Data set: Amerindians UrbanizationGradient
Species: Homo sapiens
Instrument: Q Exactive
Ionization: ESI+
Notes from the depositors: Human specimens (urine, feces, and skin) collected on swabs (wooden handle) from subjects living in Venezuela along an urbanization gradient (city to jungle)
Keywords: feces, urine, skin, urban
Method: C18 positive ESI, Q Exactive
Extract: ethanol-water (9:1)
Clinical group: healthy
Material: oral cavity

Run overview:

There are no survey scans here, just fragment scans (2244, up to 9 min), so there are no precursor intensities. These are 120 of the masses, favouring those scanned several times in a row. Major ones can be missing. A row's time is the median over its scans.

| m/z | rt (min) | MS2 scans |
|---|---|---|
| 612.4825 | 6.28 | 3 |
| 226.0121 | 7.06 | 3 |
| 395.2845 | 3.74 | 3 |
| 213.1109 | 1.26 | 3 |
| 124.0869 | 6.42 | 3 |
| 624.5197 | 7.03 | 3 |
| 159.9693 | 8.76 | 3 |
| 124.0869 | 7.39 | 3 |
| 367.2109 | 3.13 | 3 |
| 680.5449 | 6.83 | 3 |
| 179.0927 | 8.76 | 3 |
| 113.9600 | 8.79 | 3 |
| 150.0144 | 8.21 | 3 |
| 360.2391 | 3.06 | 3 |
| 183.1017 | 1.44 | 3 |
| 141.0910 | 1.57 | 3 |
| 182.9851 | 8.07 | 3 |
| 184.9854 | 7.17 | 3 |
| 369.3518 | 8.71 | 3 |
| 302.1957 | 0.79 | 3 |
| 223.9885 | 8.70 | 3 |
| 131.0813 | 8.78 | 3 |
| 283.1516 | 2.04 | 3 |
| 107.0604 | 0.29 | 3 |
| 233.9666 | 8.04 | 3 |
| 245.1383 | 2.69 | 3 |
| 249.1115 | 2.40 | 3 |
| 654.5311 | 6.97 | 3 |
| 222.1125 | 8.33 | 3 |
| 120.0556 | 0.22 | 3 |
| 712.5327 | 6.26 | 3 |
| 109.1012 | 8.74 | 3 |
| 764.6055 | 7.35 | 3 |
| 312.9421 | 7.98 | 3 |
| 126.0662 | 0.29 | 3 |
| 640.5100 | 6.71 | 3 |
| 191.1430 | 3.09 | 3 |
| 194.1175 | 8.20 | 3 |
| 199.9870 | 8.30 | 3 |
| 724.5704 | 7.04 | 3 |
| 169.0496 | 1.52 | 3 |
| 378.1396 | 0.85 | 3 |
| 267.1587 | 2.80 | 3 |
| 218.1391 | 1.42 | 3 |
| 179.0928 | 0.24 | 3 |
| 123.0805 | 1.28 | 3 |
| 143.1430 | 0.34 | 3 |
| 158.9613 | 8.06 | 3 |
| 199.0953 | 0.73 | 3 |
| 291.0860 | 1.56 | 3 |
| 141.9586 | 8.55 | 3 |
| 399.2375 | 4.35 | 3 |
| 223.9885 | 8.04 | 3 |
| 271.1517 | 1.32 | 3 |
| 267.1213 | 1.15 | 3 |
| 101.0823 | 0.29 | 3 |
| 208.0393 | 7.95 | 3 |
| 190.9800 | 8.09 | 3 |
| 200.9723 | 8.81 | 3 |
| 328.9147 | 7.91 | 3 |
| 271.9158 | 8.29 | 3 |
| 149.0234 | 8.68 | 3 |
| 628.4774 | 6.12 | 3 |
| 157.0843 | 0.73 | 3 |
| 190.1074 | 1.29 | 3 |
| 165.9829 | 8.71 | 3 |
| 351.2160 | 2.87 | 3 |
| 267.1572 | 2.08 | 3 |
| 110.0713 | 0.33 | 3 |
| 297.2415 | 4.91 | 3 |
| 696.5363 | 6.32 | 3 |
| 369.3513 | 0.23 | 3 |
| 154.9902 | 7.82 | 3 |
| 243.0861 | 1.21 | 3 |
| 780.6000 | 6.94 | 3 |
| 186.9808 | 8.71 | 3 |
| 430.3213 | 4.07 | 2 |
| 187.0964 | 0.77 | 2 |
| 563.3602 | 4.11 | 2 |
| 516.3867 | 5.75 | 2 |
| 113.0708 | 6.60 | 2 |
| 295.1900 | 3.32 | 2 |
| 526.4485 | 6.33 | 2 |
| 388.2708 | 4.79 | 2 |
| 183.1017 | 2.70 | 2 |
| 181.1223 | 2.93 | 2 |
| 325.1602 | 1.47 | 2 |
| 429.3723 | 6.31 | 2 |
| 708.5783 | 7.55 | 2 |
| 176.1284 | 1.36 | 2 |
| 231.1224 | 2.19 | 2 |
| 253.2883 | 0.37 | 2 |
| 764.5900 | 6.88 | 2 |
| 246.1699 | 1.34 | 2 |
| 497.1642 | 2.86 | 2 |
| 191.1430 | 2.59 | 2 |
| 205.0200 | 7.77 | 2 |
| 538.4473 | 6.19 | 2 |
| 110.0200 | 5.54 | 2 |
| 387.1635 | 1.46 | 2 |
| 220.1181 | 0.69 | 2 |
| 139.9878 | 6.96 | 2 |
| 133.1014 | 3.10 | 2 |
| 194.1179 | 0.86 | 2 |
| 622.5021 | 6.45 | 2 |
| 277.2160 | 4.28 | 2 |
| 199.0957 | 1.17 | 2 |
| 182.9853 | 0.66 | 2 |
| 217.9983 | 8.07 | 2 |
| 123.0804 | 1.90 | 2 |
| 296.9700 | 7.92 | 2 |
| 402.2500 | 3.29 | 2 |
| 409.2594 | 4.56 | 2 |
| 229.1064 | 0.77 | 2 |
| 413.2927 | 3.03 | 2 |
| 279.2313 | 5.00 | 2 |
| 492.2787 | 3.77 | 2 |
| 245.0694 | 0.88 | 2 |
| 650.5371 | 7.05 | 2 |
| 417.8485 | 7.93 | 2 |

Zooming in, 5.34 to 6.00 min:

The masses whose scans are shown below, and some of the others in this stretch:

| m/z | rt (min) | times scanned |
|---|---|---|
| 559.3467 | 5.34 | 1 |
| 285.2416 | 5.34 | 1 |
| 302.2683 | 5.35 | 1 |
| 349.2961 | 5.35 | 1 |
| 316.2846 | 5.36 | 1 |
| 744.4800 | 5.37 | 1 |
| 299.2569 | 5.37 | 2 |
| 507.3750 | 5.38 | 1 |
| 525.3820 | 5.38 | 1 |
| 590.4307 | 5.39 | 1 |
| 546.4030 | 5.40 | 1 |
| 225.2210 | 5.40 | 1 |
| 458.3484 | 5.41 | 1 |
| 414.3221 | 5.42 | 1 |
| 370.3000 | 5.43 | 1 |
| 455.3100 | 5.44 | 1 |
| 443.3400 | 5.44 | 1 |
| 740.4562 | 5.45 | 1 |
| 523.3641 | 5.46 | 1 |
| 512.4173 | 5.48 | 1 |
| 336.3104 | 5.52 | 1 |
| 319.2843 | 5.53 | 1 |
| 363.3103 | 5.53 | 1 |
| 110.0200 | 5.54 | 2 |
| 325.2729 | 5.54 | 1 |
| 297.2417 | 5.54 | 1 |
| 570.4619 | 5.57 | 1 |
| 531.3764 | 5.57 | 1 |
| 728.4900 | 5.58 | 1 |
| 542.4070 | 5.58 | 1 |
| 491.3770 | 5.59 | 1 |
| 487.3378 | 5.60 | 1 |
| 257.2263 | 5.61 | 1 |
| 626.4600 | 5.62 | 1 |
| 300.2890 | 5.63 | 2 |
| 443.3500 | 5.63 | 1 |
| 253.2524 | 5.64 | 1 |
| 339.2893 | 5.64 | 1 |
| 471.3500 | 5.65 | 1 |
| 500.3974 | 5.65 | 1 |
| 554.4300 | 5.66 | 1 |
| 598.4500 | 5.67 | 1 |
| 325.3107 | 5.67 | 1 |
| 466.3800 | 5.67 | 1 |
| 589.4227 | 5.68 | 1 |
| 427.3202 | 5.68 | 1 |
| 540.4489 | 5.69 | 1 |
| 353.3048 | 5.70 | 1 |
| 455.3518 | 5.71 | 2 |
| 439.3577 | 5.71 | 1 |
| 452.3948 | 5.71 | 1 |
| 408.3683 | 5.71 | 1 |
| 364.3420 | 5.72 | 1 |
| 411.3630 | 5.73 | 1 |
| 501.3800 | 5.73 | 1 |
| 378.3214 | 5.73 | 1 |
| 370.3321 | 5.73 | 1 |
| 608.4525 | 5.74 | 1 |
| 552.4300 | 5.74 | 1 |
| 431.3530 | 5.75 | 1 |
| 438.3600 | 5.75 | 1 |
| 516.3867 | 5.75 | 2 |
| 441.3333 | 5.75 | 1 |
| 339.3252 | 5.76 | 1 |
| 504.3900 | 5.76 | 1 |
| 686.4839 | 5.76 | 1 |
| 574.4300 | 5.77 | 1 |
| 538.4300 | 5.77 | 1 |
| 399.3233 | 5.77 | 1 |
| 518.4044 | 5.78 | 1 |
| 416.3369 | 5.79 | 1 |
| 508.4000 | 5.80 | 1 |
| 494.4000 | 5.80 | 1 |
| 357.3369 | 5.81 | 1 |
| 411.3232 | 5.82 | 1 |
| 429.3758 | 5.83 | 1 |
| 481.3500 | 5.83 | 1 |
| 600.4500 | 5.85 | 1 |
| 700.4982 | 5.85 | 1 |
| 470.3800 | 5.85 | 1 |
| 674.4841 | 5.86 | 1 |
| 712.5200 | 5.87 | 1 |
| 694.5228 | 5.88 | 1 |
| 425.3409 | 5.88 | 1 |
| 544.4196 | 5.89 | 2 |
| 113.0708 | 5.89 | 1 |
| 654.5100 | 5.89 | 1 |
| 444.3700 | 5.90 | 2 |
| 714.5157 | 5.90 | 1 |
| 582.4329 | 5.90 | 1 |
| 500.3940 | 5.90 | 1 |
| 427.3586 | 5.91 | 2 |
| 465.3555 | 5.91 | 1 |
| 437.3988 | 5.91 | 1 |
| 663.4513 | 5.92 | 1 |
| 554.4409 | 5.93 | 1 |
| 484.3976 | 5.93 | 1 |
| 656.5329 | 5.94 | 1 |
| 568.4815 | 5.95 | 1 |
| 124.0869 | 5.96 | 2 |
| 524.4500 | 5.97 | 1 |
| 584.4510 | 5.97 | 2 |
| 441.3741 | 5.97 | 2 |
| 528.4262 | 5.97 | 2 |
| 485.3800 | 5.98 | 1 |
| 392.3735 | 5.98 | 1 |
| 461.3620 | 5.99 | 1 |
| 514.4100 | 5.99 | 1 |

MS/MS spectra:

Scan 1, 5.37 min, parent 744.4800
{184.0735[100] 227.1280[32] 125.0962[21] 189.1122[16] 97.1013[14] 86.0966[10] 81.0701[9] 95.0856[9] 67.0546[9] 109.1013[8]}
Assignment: Assigned product ions: 227.1280 C12H19O4+, 189.1122 C9H17O4+, 184.0735 C5H15NO4P+, 97.1013 C7H13+, 86.0966 C5H12N+, 81.0701 C6H9+. Probably PS 33:3, C39H70NO10P, as [M+H]+.

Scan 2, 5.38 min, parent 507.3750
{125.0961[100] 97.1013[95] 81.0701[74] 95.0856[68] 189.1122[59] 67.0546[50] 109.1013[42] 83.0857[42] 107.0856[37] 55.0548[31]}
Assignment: By mass alone: 109.1013 C8H13+, 97.1013 C7H13+, 95.0856 C7H11+, 81.0701 C6H9+, 67.0546 C5H7+. No formula scored well. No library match.

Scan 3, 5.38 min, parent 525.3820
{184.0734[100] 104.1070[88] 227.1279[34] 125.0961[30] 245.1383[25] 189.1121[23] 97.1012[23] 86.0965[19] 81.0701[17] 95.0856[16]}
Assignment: By mass alone: 104.1070 C5H14NO+, 97.1012 C7H13+, 95.0856 C7H11+, 86.0965 C5H12N+, 81.0701 C6H9+. Possible markers: 104.1070 (choline). No formula scored well. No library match.

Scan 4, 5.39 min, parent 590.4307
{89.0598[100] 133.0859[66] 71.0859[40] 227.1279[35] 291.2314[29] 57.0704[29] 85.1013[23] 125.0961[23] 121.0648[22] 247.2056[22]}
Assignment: Fragments: 291.2314 C19H31O2+, 227.1279 C12H19O4+, 71.0859 C5H11+. Ion C31H60NO9+, likely [M+NH4]+ of C31H56O9; structure open.
Possible structures for C31H56O9 [M+NH4]+ (probability): CCCCCCCCCc1ccc(OCCOCCOCCOCCOCCOCCOCCOCCO)cc1, p=0.22; CCCCCCC(C)(C)c1ccc(OCCOCCOCCOCCOCCOCCOCCOCCO)cc1, p=0.05; none of these, p=0.73

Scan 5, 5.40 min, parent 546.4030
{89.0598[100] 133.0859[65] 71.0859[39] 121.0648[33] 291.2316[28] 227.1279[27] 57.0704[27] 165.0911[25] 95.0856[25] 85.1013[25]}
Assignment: Peaks explained: 291.2316 C19H31O2+, 227.1279 C12H19O4+, 121.0648 C8H9O+, 71.0859 C5H11+. Tentatively CCCCCCCCCc1ccc(OCCOCCOCCOCCOCCOCCOCCO)cc1 (C29H52O8, [M+NH4]+).
Possible structures for C29H52O8 [M+NH4]+ (probability): CCCCCCCCCc1ccc(OCCOCCOCCOCCOCCOCCOCCO)cc1, p=0.51; CCCCCCC(C)(C)c1ccc(OCCOCCOCCOCCOCCOCCOCCO)cc1, p=0.09; CCC(C)CCC(CC)c1ccc(OCCOCCOCCOCCOCCOCCOCCO)cc1, p=0.04; none of these, p=0.36

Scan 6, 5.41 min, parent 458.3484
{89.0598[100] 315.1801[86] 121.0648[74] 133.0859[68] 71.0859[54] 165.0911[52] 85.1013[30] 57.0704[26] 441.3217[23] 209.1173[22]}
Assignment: Mass differences fit NH3 to 441.3217. Ion C25H48NO6+, likely [M+NH4]+ of C25H44O6; structure open. Class: Benzene and substituted derivatives.
Possible structures for C25H44O6 [M+NH4]+ (probability): CCCCCCC(C)(C)c1ccc(OCCOCCOCCOCCOCCO)cc1, p=0.28; CCCCCCCCCc1ccc(OCCOCCOCCOCCOCCO)cc1, p=0.14; none of these, p=0.58

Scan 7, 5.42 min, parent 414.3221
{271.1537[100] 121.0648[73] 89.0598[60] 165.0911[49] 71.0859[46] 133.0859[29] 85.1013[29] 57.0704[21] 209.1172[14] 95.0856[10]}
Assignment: Peaks explained: 271.1537 C14H23O5+, 165.0911 C10H13O2+, 121.0648 C8H9O+, 71.0859 C5H11+. [M+NH4]+ of C23H40O5; a weak lead is nonoxynol 4, CCCCCCCCCc1ccc(OCCOCCOCCOCCO)cc1 or something close to it.

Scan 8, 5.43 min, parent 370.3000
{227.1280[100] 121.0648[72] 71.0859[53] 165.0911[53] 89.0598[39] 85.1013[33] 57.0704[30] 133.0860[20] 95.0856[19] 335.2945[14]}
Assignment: By mass alone: 95.0856 C7H11+, 89.0598 C4H9O2+, 85.1013 C6H13+, 71.0859 C5H11+, 57.0704 C4H9+. Possible markers: 89.0598 (polyethylene glycol unit). No formula scored well. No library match.

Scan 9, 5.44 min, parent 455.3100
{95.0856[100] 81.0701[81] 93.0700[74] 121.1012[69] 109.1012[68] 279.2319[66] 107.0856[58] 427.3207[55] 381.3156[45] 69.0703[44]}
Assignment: By mass alone: 109.1012 C8H13+, 107.0856 C8H11+, 95.0856 C7H11+, 93.0700 C7H9+, 81.0701 C6H9+. Tentative formulas, best first: C24H43N2O6+, score 0.14. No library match.

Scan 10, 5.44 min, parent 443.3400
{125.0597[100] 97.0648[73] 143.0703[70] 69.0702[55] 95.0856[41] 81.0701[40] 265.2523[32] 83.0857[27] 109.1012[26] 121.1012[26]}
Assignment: By mass alone: 109.1012 C8H13+, 95.0856 C7H11+, 83.0857 C6H11+, 81.0701 C6H9+, 69.0702 C5H9+. Tentative formulas, best first: C24H48N2O3P+, score 0.11. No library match.

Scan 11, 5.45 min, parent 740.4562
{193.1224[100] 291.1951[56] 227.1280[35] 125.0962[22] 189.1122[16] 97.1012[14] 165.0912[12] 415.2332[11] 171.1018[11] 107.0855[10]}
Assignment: By mass alone: 107.0855 C8H11+, 97.1012 C7H13+. Tentative formulas, best first: C39H66NO12+, score 0.42. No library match.

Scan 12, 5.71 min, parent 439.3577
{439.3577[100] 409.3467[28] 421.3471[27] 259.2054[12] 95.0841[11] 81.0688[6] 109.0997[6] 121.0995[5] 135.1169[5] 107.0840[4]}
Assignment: Mass differences fit H2O to 421.3471, CH2O to 409.3467. Tentative composition C30H47O2+. This scan alone may not settle the call.

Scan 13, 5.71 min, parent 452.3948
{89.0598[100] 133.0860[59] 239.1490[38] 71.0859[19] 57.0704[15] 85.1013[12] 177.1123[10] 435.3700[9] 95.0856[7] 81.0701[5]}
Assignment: Fragments: 239.1490 C10H23O6+, 71.0859 C5H11+. [M+NH4]+ of C24H50O6; a weak lead is CCCCCCCCCCCCCCOCCOCCOCCOCCOCCO or something close to it. Class: Organooxygen compounds.

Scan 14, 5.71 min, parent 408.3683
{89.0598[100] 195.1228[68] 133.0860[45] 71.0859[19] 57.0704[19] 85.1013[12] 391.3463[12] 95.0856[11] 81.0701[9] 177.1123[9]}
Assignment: Fragment formulas: 195.1228 C8H19O5+, 95.0856 C7H11+, 85.1013 C6H13+, 81.0701 C6H9+, 71.0859 C5H11+, 57.0704 C4H9+. [M+NH4]+ of C22H46O5; a weak lead is 2-[2-[2-(2-tetradecoxyethoxy)ethoxy]ethoxy]ethanol, CCCCCCCCCCCCCCOCCOCCOCCOCCO or something close to it.

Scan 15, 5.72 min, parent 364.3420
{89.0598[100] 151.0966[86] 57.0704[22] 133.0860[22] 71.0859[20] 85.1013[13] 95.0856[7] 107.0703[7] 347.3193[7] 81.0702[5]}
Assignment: Fragment formulas: 151.0966 C6H15O4+, 85.1013 C6H13+, 71.0859 C5H11+, 57.0704 C4H9+. [M+NH4]+ of C20H42O4; a weak lead is 2-[2-(2-tetradecoxyethoxy)ethoxy]ethanol, CCCCCCCCCCCCCCOCCOCCOCCO or something close to it.

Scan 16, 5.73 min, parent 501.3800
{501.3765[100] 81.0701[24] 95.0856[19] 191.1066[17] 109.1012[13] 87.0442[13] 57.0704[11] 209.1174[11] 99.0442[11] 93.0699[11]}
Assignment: Tentative composition C28H53O7+.

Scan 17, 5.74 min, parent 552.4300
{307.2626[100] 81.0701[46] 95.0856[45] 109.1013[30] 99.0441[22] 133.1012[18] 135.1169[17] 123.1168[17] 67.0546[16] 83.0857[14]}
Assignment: By mass alone: 135.1169 C10H15+, 123.1168 C9H15+, 109.1013 C8H13+, 95.0856 C7H11+, 81.0701 C6H9+. No formula scored well. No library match.

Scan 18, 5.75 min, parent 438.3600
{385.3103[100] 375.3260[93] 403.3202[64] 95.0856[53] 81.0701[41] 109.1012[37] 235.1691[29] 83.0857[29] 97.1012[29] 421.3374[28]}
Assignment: Ion C26H48NO4+, likely [M+NH4]+ of C26H44O4; structure open. This scan alone may not settle the call.

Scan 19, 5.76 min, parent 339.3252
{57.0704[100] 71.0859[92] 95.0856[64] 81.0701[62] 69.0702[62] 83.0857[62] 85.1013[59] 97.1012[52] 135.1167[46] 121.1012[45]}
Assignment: Assigned product ions: 95.0856 C7H11+, 83.0857 C6H11+, 81.0701 C6H9+, 71.0859 C5H11+, 69.0702 C5H9+, 57.0704 C4H9+. Ion C22H43O2+, likely [M+H-H2O]+ of C22H44O3; structure open. Class: Fatty Acyls.

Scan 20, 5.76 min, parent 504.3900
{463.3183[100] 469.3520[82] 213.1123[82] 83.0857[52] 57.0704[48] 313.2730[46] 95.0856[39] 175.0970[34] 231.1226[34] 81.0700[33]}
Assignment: Mass differences fit H2O + NH3 to 469.3520. Assigned product ions: 469.3520 C27H49O6+, 313.2730 C19H37O3+, 213.1123 C11H17O4+, 95.0856 C7H11+, 83.0857 C6H11+, 57.0704 C4H9+. Composition C27H54NO7+; not identified further.

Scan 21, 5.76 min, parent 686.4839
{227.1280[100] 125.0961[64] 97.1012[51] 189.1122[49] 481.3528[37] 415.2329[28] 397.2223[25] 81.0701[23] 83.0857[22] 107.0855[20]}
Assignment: Fragments: 227.1280 C12H19O4+, 97.1012 C7H13+. Tentative composition C37H68NO10+.

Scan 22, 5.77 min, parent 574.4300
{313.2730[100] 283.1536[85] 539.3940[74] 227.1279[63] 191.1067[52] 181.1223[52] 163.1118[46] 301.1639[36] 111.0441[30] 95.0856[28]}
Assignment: Mass differences fit H2O + NH3 to 539.3940. Assigned ions: 313.2730 C19H37O3+, 283.1536 C15H23O5+. Tentative composition C31H60NO8+.

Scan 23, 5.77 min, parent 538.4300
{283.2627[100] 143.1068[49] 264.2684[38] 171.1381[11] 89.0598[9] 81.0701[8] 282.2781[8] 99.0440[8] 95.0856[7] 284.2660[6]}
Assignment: Tentative composition C28H60NO8+. This scan alone may not settle the call.

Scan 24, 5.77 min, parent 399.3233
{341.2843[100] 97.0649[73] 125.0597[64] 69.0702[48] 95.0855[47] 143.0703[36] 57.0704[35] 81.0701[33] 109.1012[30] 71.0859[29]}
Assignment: Assigned product ions: 341.2843 C24H37O+, 125.0597 C7H9O2+, 97.0649 C6H9O+, 69.0702 C5H9+. Ion C27H43O2+, likely [M+H]+ of C27H42O2; structure open.

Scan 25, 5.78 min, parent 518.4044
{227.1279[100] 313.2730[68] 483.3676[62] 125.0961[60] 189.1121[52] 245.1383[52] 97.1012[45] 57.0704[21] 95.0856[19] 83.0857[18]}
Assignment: Mass differences fit H2O + NH3 to 483.3676. Assigned product ions: 483.3676 C28H51O6+, 313.2730 C19H37O3+, 245.1383 C12H21O5+, 227.1279 C12H19O4+, 189.1121 C9H17O4+, 97.1012 C7H13+. Tentative composition C28H56NO7+.

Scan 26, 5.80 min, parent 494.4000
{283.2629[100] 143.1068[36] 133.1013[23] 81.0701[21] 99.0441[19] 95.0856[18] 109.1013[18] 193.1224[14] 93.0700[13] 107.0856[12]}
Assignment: Tentative formulas, best first: C33H52NO2+, score 0.83. Under C33H52NO2+: assigned ions: 283.2629 C18H35O2+, 143.1068 C8H15O2+, 81.0701 C6H9+. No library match.

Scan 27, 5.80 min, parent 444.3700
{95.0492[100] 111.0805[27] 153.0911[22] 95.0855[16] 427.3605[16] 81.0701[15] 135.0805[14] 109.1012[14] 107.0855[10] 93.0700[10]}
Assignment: Fragment formulas: 153.0911 C9H13O2+, 111.0805 C7H11O+, 109.1012 C8H13+, 95.0855 C7H11+, 95.0492 C6H7O+, 81.0701 C6H9+. Tentative composition C25H50NO5+.

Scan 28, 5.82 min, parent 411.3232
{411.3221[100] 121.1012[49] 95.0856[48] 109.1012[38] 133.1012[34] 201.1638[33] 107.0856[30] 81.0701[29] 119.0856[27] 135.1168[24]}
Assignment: By mass alone: 119.0856 C9H11+, 109.1012 C8H13+, 107.0856 C8H11+, 95.0856 C7H11+, 81.0701 C6H9+. Tentative formulas, best first: C26H44NaO2+, score 0.22. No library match.

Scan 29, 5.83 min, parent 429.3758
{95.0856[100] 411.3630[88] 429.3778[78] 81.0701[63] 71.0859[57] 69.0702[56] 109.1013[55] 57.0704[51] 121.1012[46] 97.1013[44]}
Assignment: By mass alone: 109.1013 C8H13+, 95.0856 C7H11+, 81.0701 C6H9+, 71.0859 C5H11+, 69.0702 C5H9+. No formula scored well. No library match.

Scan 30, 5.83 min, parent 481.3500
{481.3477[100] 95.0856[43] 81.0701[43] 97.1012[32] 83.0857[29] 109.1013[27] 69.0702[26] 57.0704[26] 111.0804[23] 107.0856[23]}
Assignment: By mass alone: 109.1013 C8H13+, 97.1012 C7H13+, 95.0856 C7H11+, 83.0857 C6H11+, 81.0701 C6H9+. Tentative formulas, best first: C28H49O6+, score 0.34. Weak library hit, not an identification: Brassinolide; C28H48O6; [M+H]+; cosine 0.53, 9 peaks.

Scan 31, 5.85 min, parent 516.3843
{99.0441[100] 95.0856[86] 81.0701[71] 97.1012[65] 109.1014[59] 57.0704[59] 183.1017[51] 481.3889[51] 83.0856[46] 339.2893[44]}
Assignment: By mass alone: 109.1014 C8H13+, 97.1012 C7H13+, 95.0856 C7H11+, 81.0701 C6H9+, 57.0704 C4H9+. No formula scored well. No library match.

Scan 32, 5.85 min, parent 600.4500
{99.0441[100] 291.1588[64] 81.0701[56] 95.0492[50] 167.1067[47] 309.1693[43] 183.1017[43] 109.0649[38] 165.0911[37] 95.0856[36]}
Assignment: Ion C33H62NO8+, likely [M+NH4]+ of C33H58O8; structure open. This scan alone may not settle the call.

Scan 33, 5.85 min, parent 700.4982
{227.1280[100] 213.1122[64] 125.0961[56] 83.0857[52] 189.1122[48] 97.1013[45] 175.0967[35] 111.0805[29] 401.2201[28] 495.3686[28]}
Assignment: Assigned product ions: 227.1280 C12H19O4+, 213.1122 C11H17O4+, 83.0857 C6H11+. Tentative composition C38H70NO10+.

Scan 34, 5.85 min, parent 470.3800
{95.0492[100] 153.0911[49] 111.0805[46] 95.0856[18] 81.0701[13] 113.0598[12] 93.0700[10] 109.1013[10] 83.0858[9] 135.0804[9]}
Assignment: By mass alone: 109.1013 C8H13+, 95.0856 C7H11+, 93.0700 C7H9+, 83.0858 C6H11+, 81.0701 C6H9+. No formula scored well. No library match.

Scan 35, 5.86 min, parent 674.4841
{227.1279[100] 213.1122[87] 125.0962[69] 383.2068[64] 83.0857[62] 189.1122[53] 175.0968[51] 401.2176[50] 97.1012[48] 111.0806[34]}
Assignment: Peaks explained: 227.1279 C12H19O4+, 213.1122 C11H17O4+, 83.0857 C6H11+. Tentative composition C36H68NO10+.

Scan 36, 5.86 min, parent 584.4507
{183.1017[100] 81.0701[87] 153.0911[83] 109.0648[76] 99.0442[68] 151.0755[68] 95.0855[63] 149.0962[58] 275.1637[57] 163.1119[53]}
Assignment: Fragment formulas: 183.1017 C10H15O3+, 153.0911 C9H13O2+, 151.0755 C9H11O2+, 109.0648 C7H9O+, 99.0442 C5H7O2+, 81.0701 C6H9+. Ion C33H62NO7+, likely [M+NH4]+ of C33H58O7; structure open.

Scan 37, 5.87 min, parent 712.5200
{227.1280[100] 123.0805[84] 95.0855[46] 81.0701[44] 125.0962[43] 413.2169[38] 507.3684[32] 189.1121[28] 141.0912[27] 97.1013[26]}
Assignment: By mass alone: 141.0912 C8H13O2+, 97.1013 C7H13+, 95.0855 C7H11+, 81.0701 C6H9+. No formula scored well. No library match.

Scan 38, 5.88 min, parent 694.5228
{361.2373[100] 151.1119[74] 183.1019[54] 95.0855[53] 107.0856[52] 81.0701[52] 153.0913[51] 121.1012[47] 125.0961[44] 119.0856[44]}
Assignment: By mass alone: 119.0856 C9H11+, 107.0856 C8H11+, 95.0855 C7H11+, 81.0701 C6H9+. Tentative formulas, best first: C40H72NO8+, score 0.33. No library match.

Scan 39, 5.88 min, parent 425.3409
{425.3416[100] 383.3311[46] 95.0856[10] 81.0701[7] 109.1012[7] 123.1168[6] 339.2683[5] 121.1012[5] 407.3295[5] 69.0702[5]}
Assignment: Mass differences fit H2O to 407.3295, C2H2O to 383.3311. Composition C29H45O2+; not identified further. Class: Steroids and steroid derivatives. This scan alone may not settle the call.

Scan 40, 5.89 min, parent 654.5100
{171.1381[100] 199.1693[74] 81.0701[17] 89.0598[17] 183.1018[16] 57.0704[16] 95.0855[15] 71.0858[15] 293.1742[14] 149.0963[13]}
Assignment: By mass alone: 95.0855 C7H11+, 89.0598 C4H9O2+, 81.0701 C6H9+, 71.0858 C5H11+, 57.0704 C4H9+. Possible markers: 89.0598 (polyethylene glycol unit). Tentative formulas, best first: C41H68NO5+, score 0.68. The first would be C41H64O5 as [M+NH4]+. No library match.

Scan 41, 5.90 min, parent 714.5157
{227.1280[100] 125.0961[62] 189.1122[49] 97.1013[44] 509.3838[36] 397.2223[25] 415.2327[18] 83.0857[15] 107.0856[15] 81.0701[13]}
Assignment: Fragment formulas: 227.1280 C12H19O4+, 189.1122 C9H17O4+, 97.1013 C7H13+. Tentative composition C39H72NO10+.

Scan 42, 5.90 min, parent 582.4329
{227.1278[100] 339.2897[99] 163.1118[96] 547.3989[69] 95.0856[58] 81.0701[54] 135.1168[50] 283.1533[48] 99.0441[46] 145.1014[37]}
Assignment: Tentative composition C33H60NO7+. This scan alone may not settle the call.

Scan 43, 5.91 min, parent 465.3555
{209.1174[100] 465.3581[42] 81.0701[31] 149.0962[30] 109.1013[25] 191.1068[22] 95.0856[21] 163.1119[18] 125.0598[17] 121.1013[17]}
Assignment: Tentative composition C28H49O5+. May be an in-source fragment.

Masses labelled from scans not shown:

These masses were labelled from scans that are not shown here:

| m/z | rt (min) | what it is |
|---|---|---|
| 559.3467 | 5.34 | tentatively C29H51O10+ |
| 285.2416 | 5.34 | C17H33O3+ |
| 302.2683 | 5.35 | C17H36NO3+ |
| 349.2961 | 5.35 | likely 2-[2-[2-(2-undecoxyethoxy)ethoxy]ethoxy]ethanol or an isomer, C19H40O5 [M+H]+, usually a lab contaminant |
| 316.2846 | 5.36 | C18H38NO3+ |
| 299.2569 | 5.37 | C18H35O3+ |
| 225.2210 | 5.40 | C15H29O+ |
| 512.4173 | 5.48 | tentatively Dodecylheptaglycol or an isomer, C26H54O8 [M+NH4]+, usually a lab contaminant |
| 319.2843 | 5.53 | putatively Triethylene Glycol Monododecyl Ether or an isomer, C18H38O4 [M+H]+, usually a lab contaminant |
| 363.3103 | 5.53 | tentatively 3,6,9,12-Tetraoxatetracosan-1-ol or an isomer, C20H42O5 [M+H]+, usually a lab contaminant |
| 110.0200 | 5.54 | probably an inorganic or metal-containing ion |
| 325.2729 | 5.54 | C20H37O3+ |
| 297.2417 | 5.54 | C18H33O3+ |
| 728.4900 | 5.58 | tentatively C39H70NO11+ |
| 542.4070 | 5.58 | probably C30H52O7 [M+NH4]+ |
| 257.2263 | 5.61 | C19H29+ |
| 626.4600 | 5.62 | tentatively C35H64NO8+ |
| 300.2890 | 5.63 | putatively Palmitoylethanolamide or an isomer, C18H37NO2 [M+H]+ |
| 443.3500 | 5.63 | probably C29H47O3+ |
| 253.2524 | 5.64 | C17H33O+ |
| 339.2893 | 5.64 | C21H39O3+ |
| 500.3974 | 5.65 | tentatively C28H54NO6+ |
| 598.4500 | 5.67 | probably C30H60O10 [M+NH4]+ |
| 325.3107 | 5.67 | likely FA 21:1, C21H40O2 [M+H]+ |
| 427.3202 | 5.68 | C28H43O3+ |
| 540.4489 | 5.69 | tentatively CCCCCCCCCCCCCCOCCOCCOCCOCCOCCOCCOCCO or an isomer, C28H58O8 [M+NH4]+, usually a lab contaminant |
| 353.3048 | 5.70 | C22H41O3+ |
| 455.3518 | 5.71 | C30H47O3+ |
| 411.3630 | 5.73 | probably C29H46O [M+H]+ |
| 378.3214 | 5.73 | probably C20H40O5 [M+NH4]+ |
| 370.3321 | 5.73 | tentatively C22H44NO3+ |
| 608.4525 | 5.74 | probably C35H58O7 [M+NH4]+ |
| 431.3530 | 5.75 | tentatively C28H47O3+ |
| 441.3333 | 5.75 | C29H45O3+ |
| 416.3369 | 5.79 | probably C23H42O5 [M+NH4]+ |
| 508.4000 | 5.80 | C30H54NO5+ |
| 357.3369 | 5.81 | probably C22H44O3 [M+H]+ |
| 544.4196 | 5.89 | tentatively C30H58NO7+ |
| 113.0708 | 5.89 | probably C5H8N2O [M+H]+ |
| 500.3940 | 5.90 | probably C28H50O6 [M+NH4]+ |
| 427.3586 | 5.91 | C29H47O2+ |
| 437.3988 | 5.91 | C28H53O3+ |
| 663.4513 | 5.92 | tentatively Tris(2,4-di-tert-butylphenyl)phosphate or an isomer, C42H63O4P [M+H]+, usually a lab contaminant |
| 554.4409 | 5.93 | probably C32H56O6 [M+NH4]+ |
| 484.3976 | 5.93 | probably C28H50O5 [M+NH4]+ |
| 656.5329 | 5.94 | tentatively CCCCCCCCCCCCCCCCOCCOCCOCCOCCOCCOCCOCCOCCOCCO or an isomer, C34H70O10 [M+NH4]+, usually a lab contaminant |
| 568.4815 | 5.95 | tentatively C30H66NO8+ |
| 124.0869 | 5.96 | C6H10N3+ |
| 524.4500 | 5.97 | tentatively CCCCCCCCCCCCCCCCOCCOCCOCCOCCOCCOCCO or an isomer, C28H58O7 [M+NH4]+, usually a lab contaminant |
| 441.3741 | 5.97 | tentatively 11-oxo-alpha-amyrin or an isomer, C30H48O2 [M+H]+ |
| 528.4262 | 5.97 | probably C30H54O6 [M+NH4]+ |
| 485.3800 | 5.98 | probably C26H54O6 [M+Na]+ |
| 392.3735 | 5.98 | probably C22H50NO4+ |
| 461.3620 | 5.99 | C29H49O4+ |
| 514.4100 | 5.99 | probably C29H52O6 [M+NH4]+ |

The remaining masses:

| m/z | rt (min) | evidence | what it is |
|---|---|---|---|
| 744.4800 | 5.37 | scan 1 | likely PS 33:3, C39H70NO10P [M+H]+ |
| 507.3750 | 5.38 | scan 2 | not assigned |
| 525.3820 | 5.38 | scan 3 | not assigned |
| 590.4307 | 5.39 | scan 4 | probably C31H56O9 [M+NH4]+ |
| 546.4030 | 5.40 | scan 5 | tentatively CCCCCCCCCc1ccc(OCCOCCOCCOCCOCCOCCOCCO)cc1, C29H52O8 [M+NH4]+, usually a lab contaminant |
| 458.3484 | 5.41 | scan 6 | probably C25H44O6 [M+NH4]+ |
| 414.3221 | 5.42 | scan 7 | tentatively nonoxynol 4 or an isomer, C23H40O5 [M+NH4]+, usually a lab contaminant |
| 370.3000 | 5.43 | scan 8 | not assigned |
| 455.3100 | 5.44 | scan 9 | not assigned |
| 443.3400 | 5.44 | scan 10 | not assigned |
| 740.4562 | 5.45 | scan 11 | not assigned |
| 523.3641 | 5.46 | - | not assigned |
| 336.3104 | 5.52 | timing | probably [M+NH4]+ of the molecule that gives 319.2843 (putatively Triethylene Glycol Monododecyl Ether or an isomer), usually a lab contaminant |
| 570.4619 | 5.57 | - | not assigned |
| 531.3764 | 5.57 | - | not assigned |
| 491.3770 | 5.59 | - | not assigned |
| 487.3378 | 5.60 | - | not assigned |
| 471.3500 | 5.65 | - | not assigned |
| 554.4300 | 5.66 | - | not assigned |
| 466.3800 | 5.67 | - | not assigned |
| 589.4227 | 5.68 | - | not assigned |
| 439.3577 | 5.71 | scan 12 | tentatively C30H47O2+ |
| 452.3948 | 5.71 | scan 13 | tentatively CCCCCCCCCCCCCCOCCOCCOCCOCCOCCO or an isomer, C24H50O6 [M+NH4]+, usually a lab contaminant |
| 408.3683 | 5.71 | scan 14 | tentatively 2-[2-[2-(2-tetradecoxyethoxy)ethoxy]ethoxy]ethanol or an isomer, C22H46O5 [M+NH4]+, usually a lab contaminant |
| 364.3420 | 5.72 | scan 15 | tentatively 2-[2-(2-tetradecoxyethoxy)ethoxy]ethanol or an isomer, C20H42O4 [M+NH4]+, usually a lab contaminant |
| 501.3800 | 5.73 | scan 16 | tentatively C28H53O7+ |
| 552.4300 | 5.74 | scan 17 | not assigned |
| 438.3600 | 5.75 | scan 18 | probably C26H44O4 [M+NH4]+ |
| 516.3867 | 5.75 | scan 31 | not assigned |
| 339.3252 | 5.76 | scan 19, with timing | probably [M+H-H2O]+ of the molecule that gives 357.3369 (C22H44O3) |
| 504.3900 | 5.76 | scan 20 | C27H54NO7+ |
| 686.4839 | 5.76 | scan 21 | tentatively C37H68NO10+ |
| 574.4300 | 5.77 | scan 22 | tentatively C31H60NO8+ |
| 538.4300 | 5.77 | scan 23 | tentatively C28H60NO8+ |
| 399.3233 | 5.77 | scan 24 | probably C27H42O2 [M+H]+ |
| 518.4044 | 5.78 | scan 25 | tentatively C28H56NO7+ |
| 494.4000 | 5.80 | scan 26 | not assigned |
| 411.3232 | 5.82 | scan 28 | not assigned |
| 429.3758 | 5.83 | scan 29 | not assigned |
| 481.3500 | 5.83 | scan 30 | not assigned |
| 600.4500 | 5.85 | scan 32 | probably C33H58O8 [M+NH4]+ |
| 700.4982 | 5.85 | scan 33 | tentatively C38H70NO10+ |
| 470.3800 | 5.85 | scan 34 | not assigned |
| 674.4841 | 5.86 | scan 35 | tentatively C36H68NO10+ |
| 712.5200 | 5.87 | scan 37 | not assigned |
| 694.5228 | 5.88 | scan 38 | not assigned |
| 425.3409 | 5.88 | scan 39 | probably C29H45O2+ |
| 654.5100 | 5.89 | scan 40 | not assigned |
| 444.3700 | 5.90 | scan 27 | tentatively C25H50NO5+ |
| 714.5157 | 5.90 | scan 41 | tentatively C39H72NO10+ |
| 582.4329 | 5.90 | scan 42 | tentatively C33H60NO7+ |
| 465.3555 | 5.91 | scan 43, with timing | probably [M+H-H2O]+ of the molecule that gives 500.3940 (C28H50O6) |
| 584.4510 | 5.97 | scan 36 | probably C33H58O7 [M+NH4]+ |

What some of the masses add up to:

- At 5.53 min, 2 masses probably come from one molecule, putatively Triethylene Glycol Monododecyl Ether or an isomer (C18H38O4), usually a lab contaminant: 319.2843 [M+H]+ and 336.3104 [M+NH4]+.
- At 5.81 min, 2 masses probably come from one molecule, C22H44O3: 357.3369 [M+H]+ and 339.3252 [M+H-H2O]+.
- At 5.90 min, 2 masses probably come from one molecule, C28H50O6: 500.3940 [M+NH4]+ and 465.3555 [M+H-H2O]+.